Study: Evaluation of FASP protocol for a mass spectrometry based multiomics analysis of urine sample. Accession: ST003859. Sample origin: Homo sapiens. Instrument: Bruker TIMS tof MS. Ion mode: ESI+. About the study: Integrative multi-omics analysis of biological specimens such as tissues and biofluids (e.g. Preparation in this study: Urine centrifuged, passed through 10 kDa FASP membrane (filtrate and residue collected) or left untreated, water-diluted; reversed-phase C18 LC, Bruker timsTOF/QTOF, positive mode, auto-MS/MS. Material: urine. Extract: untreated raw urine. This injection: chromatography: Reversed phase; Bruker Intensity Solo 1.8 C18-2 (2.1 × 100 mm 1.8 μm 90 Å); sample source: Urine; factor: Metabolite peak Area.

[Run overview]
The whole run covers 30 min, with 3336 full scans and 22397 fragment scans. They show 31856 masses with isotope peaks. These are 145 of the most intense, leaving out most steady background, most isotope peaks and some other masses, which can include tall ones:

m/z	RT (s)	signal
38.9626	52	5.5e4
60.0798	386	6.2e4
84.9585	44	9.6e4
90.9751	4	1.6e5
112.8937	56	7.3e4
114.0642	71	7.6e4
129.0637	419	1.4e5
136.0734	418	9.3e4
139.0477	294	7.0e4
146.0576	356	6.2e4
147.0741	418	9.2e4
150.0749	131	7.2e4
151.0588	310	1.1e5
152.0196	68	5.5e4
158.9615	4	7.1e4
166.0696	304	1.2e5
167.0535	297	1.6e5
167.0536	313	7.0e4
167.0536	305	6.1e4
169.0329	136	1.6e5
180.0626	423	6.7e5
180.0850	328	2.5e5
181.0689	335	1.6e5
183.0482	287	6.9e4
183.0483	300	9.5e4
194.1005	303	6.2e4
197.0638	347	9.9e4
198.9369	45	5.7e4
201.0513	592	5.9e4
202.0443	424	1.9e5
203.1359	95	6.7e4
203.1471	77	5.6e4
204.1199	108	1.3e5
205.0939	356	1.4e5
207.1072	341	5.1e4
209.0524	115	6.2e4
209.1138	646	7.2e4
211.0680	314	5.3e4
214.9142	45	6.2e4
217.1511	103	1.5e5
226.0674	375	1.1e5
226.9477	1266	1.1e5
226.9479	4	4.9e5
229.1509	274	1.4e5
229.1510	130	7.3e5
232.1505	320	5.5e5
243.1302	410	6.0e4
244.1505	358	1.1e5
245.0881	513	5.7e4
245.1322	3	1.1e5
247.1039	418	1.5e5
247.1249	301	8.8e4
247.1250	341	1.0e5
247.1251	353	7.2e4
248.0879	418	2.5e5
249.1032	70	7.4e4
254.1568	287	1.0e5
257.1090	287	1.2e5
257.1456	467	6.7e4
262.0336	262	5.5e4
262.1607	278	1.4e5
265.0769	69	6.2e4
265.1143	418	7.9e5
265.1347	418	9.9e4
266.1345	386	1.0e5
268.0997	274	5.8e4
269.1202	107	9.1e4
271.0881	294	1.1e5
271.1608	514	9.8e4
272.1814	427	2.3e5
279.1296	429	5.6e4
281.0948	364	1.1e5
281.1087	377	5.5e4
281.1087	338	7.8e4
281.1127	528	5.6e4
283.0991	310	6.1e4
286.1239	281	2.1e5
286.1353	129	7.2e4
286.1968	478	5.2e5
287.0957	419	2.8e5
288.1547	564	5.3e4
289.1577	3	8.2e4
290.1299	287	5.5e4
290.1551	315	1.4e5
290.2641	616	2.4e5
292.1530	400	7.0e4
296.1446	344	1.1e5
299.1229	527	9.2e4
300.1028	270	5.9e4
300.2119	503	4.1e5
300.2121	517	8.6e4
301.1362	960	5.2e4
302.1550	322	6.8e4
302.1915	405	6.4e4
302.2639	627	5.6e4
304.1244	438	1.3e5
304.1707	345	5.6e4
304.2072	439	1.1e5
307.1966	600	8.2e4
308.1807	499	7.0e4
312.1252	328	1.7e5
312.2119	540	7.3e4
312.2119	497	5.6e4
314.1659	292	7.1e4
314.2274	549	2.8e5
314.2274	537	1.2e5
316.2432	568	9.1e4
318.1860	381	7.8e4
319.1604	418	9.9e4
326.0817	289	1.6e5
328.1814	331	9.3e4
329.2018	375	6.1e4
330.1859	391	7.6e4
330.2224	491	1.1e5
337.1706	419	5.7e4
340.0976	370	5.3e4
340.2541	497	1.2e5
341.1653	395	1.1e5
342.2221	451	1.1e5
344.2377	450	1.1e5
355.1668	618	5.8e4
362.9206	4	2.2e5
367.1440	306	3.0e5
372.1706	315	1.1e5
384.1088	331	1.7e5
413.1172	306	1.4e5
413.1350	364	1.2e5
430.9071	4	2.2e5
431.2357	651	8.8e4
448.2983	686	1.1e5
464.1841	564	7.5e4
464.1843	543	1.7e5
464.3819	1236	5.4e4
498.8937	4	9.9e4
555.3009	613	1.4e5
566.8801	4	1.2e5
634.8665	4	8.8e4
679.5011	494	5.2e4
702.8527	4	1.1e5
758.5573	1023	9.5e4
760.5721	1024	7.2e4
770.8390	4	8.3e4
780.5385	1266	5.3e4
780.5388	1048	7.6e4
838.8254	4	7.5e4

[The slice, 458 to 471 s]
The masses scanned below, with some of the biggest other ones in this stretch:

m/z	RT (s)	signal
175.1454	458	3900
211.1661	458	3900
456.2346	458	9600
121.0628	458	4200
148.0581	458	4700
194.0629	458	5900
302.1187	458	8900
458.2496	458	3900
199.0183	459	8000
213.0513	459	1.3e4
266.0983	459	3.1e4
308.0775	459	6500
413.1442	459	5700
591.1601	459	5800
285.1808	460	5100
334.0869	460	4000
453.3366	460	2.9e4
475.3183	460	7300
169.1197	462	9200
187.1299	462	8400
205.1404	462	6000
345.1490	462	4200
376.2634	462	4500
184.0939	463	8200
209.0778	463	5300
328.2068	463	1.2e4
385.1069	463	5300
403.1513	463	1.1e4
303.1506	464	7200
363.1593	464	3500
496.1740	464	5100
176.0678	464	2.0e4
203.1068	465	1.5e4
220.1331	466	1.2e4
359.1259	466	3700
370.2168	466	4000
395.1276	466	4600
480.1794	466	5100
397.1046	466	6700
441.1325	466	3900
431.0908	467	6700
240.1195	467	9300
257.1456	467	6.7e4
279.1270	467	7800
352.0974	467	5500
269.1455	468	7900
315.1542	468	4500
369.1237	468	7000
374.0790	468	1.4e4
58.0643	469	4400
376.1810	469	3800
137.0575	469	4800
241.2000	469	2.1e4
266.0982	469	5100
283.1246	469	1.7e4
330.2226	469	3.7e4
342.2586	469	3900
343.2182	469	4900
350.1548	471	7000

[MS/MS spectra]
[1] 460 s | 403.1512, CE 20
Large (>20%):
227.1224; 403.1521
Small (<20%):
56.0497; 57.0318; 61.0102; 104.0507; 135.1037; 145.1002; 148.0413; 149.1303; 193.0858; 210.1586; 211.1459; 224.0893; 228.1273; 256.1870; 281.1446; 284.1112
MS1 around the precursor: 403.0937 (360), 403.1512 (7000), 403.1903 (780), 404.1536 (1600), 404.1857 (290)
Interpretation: Best ion formula, uncertain: C16H28NaO10+. A better scan would help confirm this.
Peak formulas, by exact mass: 57.0318 C3H5O+; 145.1002 C11H13+; 193.0858 C11H13O3+; 227.1224 C10H20NaO4+; 403.1521 C16H28NaO10+ (precursor)

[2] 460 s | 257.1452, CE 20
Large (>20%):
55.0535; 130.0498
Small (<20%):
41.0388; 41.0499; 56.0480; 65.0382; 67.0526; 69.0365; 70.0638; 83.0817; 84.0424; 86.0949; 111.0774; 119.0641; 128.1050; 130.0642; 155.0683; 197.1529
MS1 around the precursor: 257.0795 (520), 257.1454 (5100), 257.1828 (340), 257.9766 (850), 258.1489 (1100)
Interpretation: Best ion formula, uncertain: C12H21N2O4+. A better scan would help confirm this.
Peak formulas, by exact mass: 41.0388 C3H5+; 55.0535 C4H7+; 56.0480 C3H6N+; 65.0382 C5H5+; 67.0526 C5H7+; 70.0638 C4H8N+; 84.0424 C4H6NO+; 86.0949 C5H12N+; 128.1050 C7H14NO+; 130.0498 C5H8NO3+; 130.0642 C9H8N+; 155.0683 C8H11O3+

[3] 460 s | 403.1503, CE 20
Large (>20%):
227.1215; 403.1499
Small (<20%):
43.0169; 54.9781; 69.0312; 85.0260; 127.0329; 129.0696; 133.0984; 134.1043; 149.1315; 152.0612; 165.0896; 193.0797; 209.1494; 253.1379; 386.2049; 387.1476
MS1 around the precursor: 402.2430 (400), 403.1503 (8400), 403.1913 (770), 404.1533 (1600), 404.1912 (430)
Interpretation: Best ion formula, uncertain: C16H28NaO10+. A better scan would help confirm this.
Peak formulas, by exact mass: 43.0169 C2H3O+; 54.9781 NaO2+; 69.0312 C2H6NaO+; 85.0260 C2H6NaO2+; 129.0696 C10H9+; 149.1315 C11H17+; 209.1494 C11H22NaO2+; 227.1215 C10H20NaO4+; 253.1379 C12H22NaO4+

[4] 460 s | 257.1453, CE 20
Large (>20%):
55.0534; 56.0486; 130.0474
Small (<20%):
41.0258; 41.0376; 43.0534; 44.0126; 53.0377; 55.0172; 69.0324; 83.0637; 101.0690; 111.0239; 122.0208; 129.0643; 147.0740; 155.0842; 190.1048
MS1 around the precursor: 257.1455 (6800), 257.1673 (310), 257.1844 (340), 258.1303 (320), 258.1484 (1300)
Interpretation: C12H21N2O4+; most likely C12H20N2O4 as [M+H]+. No structure assigned. Class: Carboxylic acids and derivatives.
Peak formulas, by exact mass: 41.0376 C3H5+; 43.0534 C3H7+; 44.0126 CH2NO+; 53.0377 C4H5+; 55.0172 C3H3O+; 55.0534 C4H7+; 56.0486 C3H6N+; 69.0324 C4H5O+; 101.0690 C4H9N2O+; 129.0643 C5H9N2O2+; 130.0474 C5H8NO3+; 147.0740 C5H11N2O3+; 190.1048 C8H16NO4+ loss of C4H5N
Chance of each structure for C12H20N2O4 [M+H]+: 0.13 N(2)-[(2E)-3-methylhex-2-enoyl]-glutamine, CCCC(C)=CC(=O)NC(CCC(N)=O)C(=O)O; 0.08 5-amino-2-(hept-2-enoylamino)-5-oxopentanoic acid, CCCCC=CC(=O)NC(CCC(N)=O)C(=O)O (in silico); 0.79 none of these

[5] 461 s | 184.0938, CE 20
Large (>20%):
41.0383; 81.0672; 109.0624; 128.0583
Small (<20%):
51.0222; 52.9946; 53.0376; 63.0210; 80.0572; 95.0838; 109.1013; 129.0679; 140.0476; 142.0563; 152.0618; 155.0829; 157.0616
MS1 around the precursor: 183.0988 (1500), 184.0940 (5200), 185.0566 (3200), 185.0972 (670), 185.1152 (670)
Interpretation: Best ion formula, uncertain: C9H14NO3+. A better scan would help confirm this. Much of the strong signal is not assigned to this ion.

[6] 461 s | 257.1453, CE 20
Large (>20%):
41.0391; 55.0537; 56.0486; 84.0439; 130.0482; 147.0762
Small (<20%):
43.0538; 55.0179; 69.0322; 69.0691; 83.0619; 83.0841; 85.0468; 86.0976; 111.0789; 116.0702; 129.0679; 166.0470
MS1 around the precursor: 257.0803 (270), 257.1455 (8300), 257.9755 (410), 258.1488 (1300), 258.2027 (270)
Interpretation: C12H21N2O4+; most likely C12H20N2O4 as [M+H]+. No structure assigned.
Peak formulas, by exact mass: 41.0391 C3H5+; 43.0538 C3H7+; 55.0179 C3H3O+; 55.0537 C4H7+; 56.0486 C3H6N+; 69.0322 C4H5O+; 69.0691 C5H9+; 83.0619 C4H7N2+; 83.0841 C6H11+; 84.0439 C4H6NO+; 86.0976 C5H12N+; 111.0789 C7H11O+; 116.0702 C5H10NO2+; 129.0679 C10H9+; 130.0482 C5H8NO3+; 147.0762 C5H11N2O3+
Chance of each structure for C12H20N2O4 [M+H]+: 0.13 N(2)-[(2E)-3-methylhex-2-enoyl]-glutamine, CCCC(C)=CC(=O)NC(CCC(N)=O)C(=O)O; 0.08 5-amino-2-(hept-2-enoylamino)-5-oxopentanoic acid, CCCCC=CC(=O)NC(CCC(N)=O)C(=O)O (in silico); 0.79 none of these

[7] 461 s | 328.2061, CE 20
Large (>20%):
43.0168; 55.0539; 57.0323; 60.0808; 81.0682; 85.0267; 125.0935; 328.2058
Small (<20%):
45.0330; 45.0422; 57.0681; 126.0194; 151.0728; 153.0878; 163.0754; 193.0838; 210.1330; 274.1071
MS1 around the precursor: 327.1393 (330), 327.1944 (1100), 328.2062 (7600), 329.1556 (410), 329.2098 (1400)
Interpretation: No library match. No confident formula. Low-mass fragments fit 60.0808 C3H10N+, 57.0681 C4H9+, 57.0323 C3H5O+, 55.0539 C4H7+, 45.0330 C2H5O+, 43.0168 C2H3O+.

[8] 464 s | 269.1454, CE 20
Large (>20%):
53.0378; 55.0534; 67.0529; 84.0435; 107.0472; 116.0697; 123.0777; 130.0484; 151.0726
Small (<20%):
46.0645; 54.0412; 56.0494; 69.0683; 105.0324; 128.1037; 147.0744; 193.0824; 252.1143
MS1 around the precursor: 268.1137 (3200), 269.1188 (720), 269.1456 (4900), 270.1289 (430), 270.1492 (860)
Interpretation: Best ion formula, uncertain: C13H21N2O4+. A better scan would help confirm this.
Peak formulas, by exact mass: 46.0645 C2H8N+; 53.0378 C4H5+; 55.0534 C4H7+; 56.0494 C3H6N+; 67.0529 C5H7+; 69.0683 C5H9+; 84.0435 C4H6NO+; 105.0324 C7H5O+; 107.0472 C7H7O+; 116.0697 C5H10NO2+; 130.0484 C5H8NO3+; 147.0744 C5H11N2O3+

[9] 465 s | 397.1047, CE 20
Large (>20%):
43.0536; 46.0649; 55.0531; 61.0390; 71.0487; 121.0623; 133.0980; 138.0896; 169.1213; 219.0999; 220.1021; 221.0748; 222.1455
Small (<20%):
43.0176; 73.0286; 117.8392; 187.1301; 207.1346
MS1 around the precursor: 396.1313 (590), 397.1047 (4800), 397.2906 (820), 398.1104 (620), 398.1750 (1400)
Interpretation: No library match. Candidate ion formulas, none certain: C17H21N2O7S+, score 0.08. Mass differences fit C6H8O6 to 221.0748. Low-mass fragments fit 73.0286 C3H5O2+, 55.0531 C4H7+, 46.0649 C2H8N+, 43.0536 C3H7+, 43.0176 C2H3O+.

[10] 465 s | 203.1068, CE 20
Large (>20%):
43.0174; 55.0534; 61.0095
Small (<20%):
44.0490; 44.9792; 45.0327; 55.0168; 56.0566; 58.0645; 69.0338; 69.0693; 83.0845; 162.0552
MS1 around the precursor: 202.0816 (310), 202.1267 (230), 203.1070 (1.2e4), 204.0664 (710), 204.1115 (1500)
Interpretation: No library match. Candidate ion formulas, none certain: C10H19O2S+, score 0.35; C13H15O2+, score 0.13. Low-mass fragments fit 83.0845 C6H11+, 69.0693 C5H9+, 58.0645 C3H8N+, 55.0534 C4H7+, 55.0168 C3H3O+, 45.0327 C2H5O+, 43.0174 C2H3O+.

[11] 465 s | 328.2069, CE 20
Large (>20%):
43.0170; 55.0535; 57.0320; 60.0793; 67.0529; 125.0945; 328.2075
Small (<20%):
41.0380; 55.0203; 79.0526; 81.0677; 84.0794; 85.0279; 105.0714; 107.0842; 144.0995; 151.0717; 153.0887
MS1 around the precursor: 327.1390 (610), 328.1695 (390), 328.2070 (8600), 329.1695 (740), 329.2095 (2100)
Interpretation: The ion is C17H30NO5+. A better scan would help confirm this.
Peak formulas, by exact mass: 41.0380 C3H5+; 43.0170 C2H3O+; 55.0535 C4H7+; 57.0320 C3H5O+; 60.0793 C3H10N+; 67.0529 C5H7+; 79.0526 C6H7+; 81.0677 C6H9+; 84.0794 C5H10N+; 85.0279 C4H5O2+; 107.0842 C8H11+; 125.0945 C8H13O+; 144.0995 C7H14NO2+; 153.0887 C9H13O2+; 328.2075 C17H30NO5+ (precursor)

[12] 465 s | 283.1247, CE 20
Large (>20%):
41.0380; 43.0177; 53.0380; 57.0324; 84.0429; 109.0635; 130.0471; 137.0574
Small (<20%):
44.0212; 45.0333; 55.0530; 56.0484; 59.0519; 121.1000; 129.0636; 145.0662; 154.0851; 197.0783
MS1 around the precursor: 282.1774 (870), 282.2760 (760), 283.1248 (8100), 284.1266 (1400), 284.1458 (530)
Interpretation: Best ion formula, uncertain: C13H19N2O5+. This ion alone may not settle the call.
Peak formulas, by exact mass: 41.0380 C3H5+; 43.0177 C2H3O+; 45.0333 C2H5O+; 53.0380 C4H5+; 55.0530 C4H7+; 56.0484 C3H6N+; 57.0324 C3H5O+; 84.0429 C4H6NO+; 109.0635 C7H9O+; 121.1000 C9H13+; 129.0636 C5H9N2O2+; 137.0574 C8H9O2+; 154.0851 C8H12NO2+; 197.0783 C10H13O4+ loss of C3H6N2O

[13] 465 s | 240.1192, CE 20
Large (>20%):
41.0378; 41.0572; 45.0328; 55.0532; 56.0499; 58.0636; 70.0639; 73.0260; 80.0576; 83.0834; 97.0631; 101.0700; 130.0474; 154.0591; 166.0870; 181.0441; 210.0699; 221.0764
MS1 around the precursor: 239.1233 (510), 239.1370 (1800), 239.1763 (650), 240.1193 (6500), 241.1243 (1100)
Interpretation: Elutes with scan 4, and the two masses fit one molecule, C12H20N2O4, as [M+H]+ there and [M+H-NH3]+ here. So this ion is probably C12H18NO4+.
Peak formulas, by exact mass: 41.0378 C3H5+; 45.0328 C2H5O+; 55.0532 C4H7+; 56.0499 C3H6N+; 58.0636 C3H8N+; 70.0639 C4H8N+; 83.0834 C6H11+; 97.0631 C6H9O+; 130.0474 C5H8NO3+; 166.0870 C9H12NO2+ loss of C3H6O2

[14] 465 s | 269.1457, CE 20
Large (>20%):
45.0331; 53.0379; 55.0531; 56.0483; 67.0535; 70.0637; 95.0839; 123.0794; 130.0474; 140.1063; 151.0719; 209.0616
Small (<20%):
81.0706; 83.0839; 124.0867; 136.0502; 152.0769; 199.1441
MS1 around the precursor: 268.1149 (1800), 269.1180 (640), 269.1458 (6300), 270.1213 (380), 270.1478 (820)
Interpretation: Best ion formula, uncertain: C13H21N2O4+. A better scan would help confirm this.
Peak formulas, by exact mass: 45.0331 C2H5O+; 53.0379 C4H5+; 55.0531 C4H7+; 56.0483 C3H6N+; 67.0535 C5H7+; 70.0637 C4H8N+; 81.0706 C6H9+; 83.0839 C6H11+; 95.0839 C7H11+; 123.0794 C8H11O+; 130.0474 C5H8NO3+; 140.1063 C8H14NO+; 151.0719 C4H11N2O4+; 199.1441 C10H19N2O2+ loss of C3H2O2

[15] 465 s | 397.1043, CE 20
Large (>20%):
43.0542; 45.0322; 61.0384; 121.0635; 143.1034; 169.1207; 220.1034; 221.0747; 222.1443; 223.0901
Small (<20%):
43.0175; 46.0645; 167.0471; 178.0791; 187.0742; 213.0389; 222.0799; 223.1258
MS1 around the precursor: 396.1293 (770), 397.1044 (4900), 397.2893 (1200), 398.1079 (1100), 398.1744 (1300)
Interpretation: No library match. No confident formula. Mass differences fit C6H8O6 to 221.0747. Low-mass fragments fit 46.0645 C2H8N+, 45.0322 C2H5O+, 43.0542 C3H7+, 43.0175 C2H3O+.

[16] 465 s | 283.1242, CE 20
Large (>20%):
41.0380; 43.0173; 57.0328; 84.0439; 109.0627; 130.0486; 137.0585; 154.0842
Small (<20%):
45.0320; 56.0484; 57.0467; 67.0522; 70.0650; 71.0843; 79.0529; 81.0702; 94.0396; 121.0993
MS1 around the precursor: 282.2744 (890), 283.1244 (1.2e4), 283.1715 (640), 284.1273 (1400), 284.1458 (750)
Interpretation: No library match. Candidate ion formulas, none certain: C13H19N2O5+, score 0.09. Mass differences fit C5H7NO3 to 154.0842. Low-mass fragments fit 81.0702 C6H9+, 71.0843 C5H11+, 70.0650 C4H8N+, 57.0328 C3H5O+, 56.0484 C3H6N+, 45.0320 C2H5O+, 43.0173 C2H3O+, 41.0380 C3H5+.

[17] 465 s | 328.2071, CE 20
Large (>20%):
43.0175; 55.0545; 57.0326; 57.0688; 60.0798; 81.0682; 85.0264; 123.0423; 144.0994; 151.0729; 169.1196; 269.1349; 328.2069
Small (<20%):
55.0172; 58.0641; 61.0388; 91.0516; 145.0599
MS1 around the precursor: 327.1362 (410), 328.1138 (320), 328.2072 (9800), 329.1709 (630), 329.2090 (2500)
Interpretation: The ion is C17H30NO5+. A better scan would help confirm this.
Peak formulas, by exact mass: 43.0175 C2H3O+; 55.0172 C3H3O+; 55.0545 C4H7+; 57.0326 C3H5O+; 57.0688 C4H9+; 58.0641 C3H8N+; 60.0798 C3H10N+; 81.0682 C6H9+; 85.0264 C4H5O2+; 123.0423 C7H7O2+; 144.0994 C7H14NO2+; 151.0729 C9H11O2+; 169.1196 C10H17O2+; 269.1349 C14H21O5+ loss of C3H9N; 328.2069 C17H30NO5+ (precursor)

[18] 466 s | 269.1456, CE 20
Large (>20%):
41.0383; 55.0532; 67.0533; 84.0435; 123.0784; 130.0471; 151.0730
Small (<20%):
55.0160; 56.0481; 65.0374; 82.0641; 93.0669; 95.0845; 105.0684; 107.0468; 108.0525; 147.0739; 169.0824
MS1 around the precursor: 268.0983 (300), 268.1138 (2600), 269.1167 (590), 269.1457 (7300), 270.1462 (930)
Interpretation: Best ion formula, uncertain: C13H21N2O4+. A better scan would help confirm this.
Peak formulas, by exact mass: 41.0383 C3H5+; 55.0160 C3H3O+; 55.0532 C4H7+; 56.0481 C3H6N+; 65.0374 C5H5+; 67.0533 C5H7+; 82.0641 C5H8N+; 84.0435 C4H6NO+; 93.0669 C2H9N2O2+; 95.0845 C7H11+; 105.0684 C8H9+; 107.0468 C7H7O+; 123.0784 C8H11O+; 147.0739 C5H11N2O3+; 151.0730 C9H11O2+

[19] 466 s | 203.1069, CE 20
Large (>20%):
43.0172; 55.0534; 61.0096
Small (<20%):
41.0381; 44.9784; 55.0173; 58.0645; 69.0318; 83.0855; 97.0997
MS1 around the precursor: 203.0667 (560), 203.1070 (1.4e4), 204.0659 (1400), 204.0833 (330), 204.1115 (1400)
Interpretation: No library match. No confident formula. Low-mass fragments fit 97.0997 C7H13+, 83.0855 C6H11+, 58.0645 C3H8N+, 55.0534 C4H7+, 55.0173 C3H3O+, 43.0172 C2H3O+, 41.0381 C3H5+.

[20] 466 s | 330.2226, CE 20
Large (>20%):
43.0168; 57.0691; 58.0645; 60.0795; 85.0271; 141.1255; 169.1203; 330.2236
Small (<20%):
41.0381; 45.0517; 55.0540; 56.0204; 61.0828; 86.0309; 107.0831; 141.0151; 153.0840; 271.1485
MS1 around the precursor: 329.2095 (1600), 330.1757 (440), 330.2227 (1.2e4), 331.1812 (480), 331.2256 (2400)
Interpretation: Tentatively the lipid CAR 10:1;O (C17H31NO5, [M+H]+).
Peak formulas, by exact mass: 41.0381 C3H5+; 43.0168 C2H3O+; 55.0540 C4H7+; 57.0691 C4H9+; 58.0645 C3H8N+; 60.0795 C3H10N+; 85.0271 C4H5O2+; 107.0831 C8H11+; 141.1255 C9H17O+; 169.1203 C10H17O2+; 330.2236 C17H32NO5+ (precursor)

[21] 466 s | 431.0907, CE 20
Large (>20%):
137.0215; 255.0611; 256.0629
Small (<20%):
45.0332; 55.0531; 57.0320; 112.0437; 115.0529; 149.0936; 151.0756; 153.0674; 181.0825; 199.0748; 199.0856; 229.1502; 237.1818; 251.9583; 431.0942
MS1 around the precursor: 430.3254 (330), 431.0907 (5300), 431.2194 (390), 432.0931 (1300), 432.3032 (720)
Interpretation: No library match. No confident formula. Mass differences fit C6H8O6 to 255.0611. Low-mass fragments fit 57.0320 C3H5O+, 55.0531 C4H7+, 45.0332 C2H5O+.

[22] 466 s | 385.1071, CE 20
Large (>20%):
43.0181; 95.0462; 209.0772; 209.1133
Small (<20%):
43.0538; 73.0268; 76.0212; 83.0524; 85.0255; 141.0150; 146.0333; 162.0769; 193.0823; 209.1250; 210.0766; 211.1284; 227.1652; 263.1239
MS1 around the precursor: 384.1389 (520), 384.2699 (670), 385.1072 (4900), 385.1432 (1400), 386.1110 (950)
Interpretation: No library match. No confident formula. Mass differences fit C6H8O6 to 209.0772. Low-mass fragments fit 73.0268 C3H5O2+, 43.0538 C3H7+, 43.0181 C2H3O+.

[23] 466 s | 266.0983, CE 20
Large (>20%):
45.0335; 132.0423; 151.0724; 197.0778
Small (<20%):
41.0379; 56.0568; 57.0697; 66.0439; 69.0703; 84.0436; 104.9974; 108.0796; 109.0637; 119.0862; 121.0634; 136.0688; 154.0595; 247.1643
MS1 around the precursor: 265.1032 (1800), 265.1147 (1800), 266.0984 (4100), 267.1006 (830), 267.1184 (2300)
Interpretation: Best ion formula, uncertain: C13H16NO5+. A better scan would help confirm this.
Peak formulas, by exact mass: 41.0379 C3H5+; 45.0335 C2H5O+; 57.0697 C4H9+; 69.0703 C5H9+; 84.0436 C4H6NO+; 108.0796 C7H10N+; 109.0637 C7H9O+; 119.0862 C9H11+; 121.0634 C8H9O+; 132.0423 C8H6NO+; 197.0778 C10H13O4+ loss of C3H3NO

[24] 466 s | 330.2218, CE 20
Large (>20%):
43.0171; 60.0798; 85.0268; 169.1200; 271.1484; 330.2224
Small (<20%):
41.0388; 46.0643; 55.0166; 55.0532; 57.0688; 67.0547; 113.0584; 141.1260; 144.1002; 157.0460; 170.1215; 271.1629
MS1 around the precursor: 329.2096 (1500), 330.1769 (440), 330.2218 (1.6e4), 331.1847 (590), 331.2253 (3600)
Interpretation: Tentatively the lipid CAR 10:1;O (C17H31NO5, [M+H]+).
Peak formulas, by exact mass: 41.0388 C3H5+; 43.0171 C2H3O+; 46.0643 C2H8N+; 55.0166 C3H3O+; 55.0532 C4H7+; 57.0688 C4H9+; 60.0798 C3H10N+; 67.0547 C5H7+; 85.0268 C4H5O2+; 113.0584 C6H9O2+; 141.1260 C9H17O+; 144.1002 C7H14NO2+; 169.1200 C10H17O2+; 330.2224 C17H32NO5+ (precursor)

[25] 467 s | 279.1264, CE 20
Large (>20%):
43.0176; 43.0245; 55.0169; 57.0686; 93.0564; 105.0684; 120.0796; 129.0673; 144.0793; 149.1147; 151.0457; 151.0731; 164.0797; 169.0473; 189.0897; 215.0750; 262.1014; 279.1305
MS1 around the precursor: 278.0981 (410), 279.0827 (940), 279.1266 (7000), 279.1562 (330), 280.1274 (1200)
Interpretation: Elutes with scan 4, and together they fit one molecule, C12H20N2O4, as [M+H]+ there and [M+Na]+ here. Going by this scan only: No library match. No confident formula. Mass differences fit NH3 to 262.1014. Low-mass fragments fit 149.1147 C7H17O3+, 57.0686 C4H9+, 55.0169 C3H3O+, 43.0176 C2H3O+.

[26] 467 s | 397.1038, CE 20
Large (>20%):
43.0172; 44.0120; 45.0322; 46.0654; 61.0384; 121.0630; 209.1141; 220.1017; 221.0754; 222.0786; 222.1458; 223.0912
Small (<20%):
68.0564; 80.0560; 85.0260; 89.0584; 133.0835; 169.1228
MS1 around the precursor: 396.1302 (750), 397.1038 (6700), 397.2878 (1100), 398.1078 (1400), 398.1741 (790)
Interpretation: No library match. Candidate ion formulas, none certain: C17H21N2O7S+, score 0.12. Mass differences fit C6H8O6 to 221.0754. Low-mass fragments fit 89.0584 C4H9O2+, 46.0654 C2H8N+, 45.0322 C2H5O+, 43.0172 C2H3O+. Possible markers: 89.0584 (polyethylene glycol unit).

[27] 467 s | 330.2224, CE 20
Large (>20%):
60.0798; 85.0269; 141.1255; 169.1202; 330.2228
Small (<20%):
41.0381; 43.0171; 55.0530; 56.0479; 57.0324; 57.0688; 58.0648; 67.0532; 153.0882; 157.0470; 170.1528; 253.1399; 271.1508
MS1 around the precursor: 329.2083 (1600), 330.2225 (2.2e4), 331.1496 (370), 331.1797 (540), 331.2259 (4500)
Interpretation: Tentatively the lipid CAR 10:1;O (C17H31NO5, [M+H]+).
Peak formulas, by exact mass: 41.0381 C3H5+; 43.0171 C2H3O+; 55.0530 C4H7+; 56.0479 C3H6N+; 57.0324 C3H5O+; 57.0688 C4H9+; 58.0648 C3H8N+; 60.0798 C3H10N+; 67.0532 C5H7+; 85.0269 C4H5O2+; 141.1255 C9H17O+; 157.0470 C7H9O4+; 169.1202 C10H17O2+; 170.1528 C10H20NO+; 253.1399 C14H21O4+; 271.1508 C14H23O5+ loss of C3H9N; 330.2228 C17H32NO5+ (precursor)

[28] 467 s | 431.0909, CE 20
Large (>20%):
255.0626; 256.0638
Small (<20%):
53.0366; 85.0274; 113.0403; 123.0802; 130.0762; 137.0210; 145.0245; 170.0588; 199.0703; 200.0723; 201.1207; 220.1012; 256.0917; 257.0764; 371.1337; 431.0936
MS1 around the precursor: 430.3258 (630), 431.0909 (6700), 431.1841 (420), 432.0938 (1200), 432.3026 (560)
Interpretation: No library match. Candidate ion formulas, none certain: C17H23N2O7S2+, score 0.11. Mass differences fit C6H8O6 to 255.0626.

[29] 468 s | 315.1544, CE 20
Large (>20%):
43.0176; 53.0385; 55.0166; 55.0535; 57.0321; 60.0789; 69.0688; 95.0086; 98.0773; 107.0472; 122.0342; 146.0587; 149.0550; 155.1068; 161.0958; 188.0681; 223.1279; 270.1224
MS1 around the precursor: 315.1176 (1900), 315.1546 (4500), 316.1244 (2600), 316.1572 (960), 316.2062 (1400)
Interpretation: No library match. Candidate ion formulas, none certain: C14H23N2O6+, score 0.10. Low-mass fragments fit 69.0688 C5H9+, 60.0789 C3H10N+, 57.0321 C3H5O+, 55.0535 C4H7+, 55.0166 C3H3O+, 43.0176 C2H3O+.

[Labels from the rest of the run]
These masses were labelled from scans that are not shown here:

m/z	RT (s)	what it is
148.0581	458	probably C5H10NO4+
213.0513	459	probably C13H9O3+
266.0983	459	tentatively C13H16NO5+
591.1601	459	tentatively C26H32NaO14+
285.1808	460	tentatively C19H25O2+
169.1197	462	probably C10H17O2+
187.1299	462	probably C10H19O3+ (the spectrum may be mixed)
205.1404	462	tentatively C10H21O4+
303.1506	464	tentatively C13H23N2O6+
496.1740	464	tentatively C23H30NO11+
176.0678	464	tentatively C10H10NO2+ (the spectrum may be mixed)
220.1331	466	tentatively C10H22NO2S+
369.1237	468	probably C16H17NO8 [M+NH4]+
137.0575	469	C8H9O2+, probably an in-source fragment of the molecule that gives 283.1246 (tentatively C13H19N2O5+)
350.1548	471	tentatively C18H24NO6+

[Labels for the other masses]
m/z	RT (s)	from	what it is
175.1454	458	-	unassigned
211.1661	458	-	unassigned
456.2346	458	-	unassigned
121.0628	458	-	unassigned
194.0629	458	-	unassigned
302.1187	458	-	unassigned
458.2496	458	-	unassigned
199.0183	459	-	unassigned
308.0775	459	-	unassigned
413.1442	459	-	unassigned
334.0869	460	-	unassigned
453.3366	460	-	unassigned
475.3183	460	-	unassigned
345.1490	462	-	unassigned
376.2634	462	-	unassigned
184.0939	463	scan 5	tentatively C9H14NO3+ (the spectrum may be mixed)
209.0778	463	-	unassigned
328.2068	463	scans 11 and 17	probably C17H30NO5+
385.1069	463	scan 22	unassigned
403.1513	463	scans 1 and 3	tentatively C16H28NaO10+
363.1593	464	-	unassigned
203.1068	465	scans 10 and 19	unassigned
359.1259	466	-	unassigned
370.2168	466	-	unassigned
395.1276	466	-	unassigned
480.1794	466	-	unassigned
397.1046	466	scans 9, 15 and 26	unassigned
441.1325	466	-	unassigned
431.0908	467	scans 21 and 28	unassigned
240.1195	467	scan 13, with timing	probably [M+H-NH3]+ of the molecule that gives 257.1456 (C12H20N2O4)
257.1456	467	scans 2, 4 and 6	probably C12H20N2O4 [M+H]+
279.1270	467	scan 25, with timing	probably [M+Na]+ of the molecule that gives 257.1456 (C12H20N2O4)
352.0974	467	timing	probably [M+H]+ of the molecule that gives 369.1237 (C16H17NO8)
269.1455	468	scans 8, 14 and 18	tentatively C13H21N2O4+
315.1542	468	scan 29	unassigned
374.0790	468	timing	probably [M+Na]+ of the molecule that gives 369.1237 (C16H17NO8)
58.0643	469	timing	probably an in-source fragment of the molecule that gives 330.2226 (tentatively CAR 10:1;O)
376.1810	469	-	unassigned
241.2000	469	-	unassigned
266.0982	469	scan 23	tentatively C13H16NO5+
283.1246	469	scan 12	tentatively C13H19N2O5+
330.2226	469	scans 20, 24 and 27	tentatively CAR 10:1;O, C17H31NO5 [M+H]+
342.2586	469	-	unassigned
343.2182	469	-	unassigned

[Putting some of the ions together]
- At 467 s, 3 masses probably come from one molecule, C12H20N2O4: 257.1456 [M+H]+, 279.1270 [M+Na]+ and 240.1195 [M+H-NH3]+.
- At 468 s, 3 masses probably come from one molecule, C16H17NO8: 369.1237 [M+NH4]+, 352.0974 [M+H]+ and 374.0790 [M+Na]+.
- At 469 s, 2 masses probably come from one molecule, tentatively CAR 10:1;O (C17H31NO5): 330.2226 [M+H]+ and 58.0643 fragment.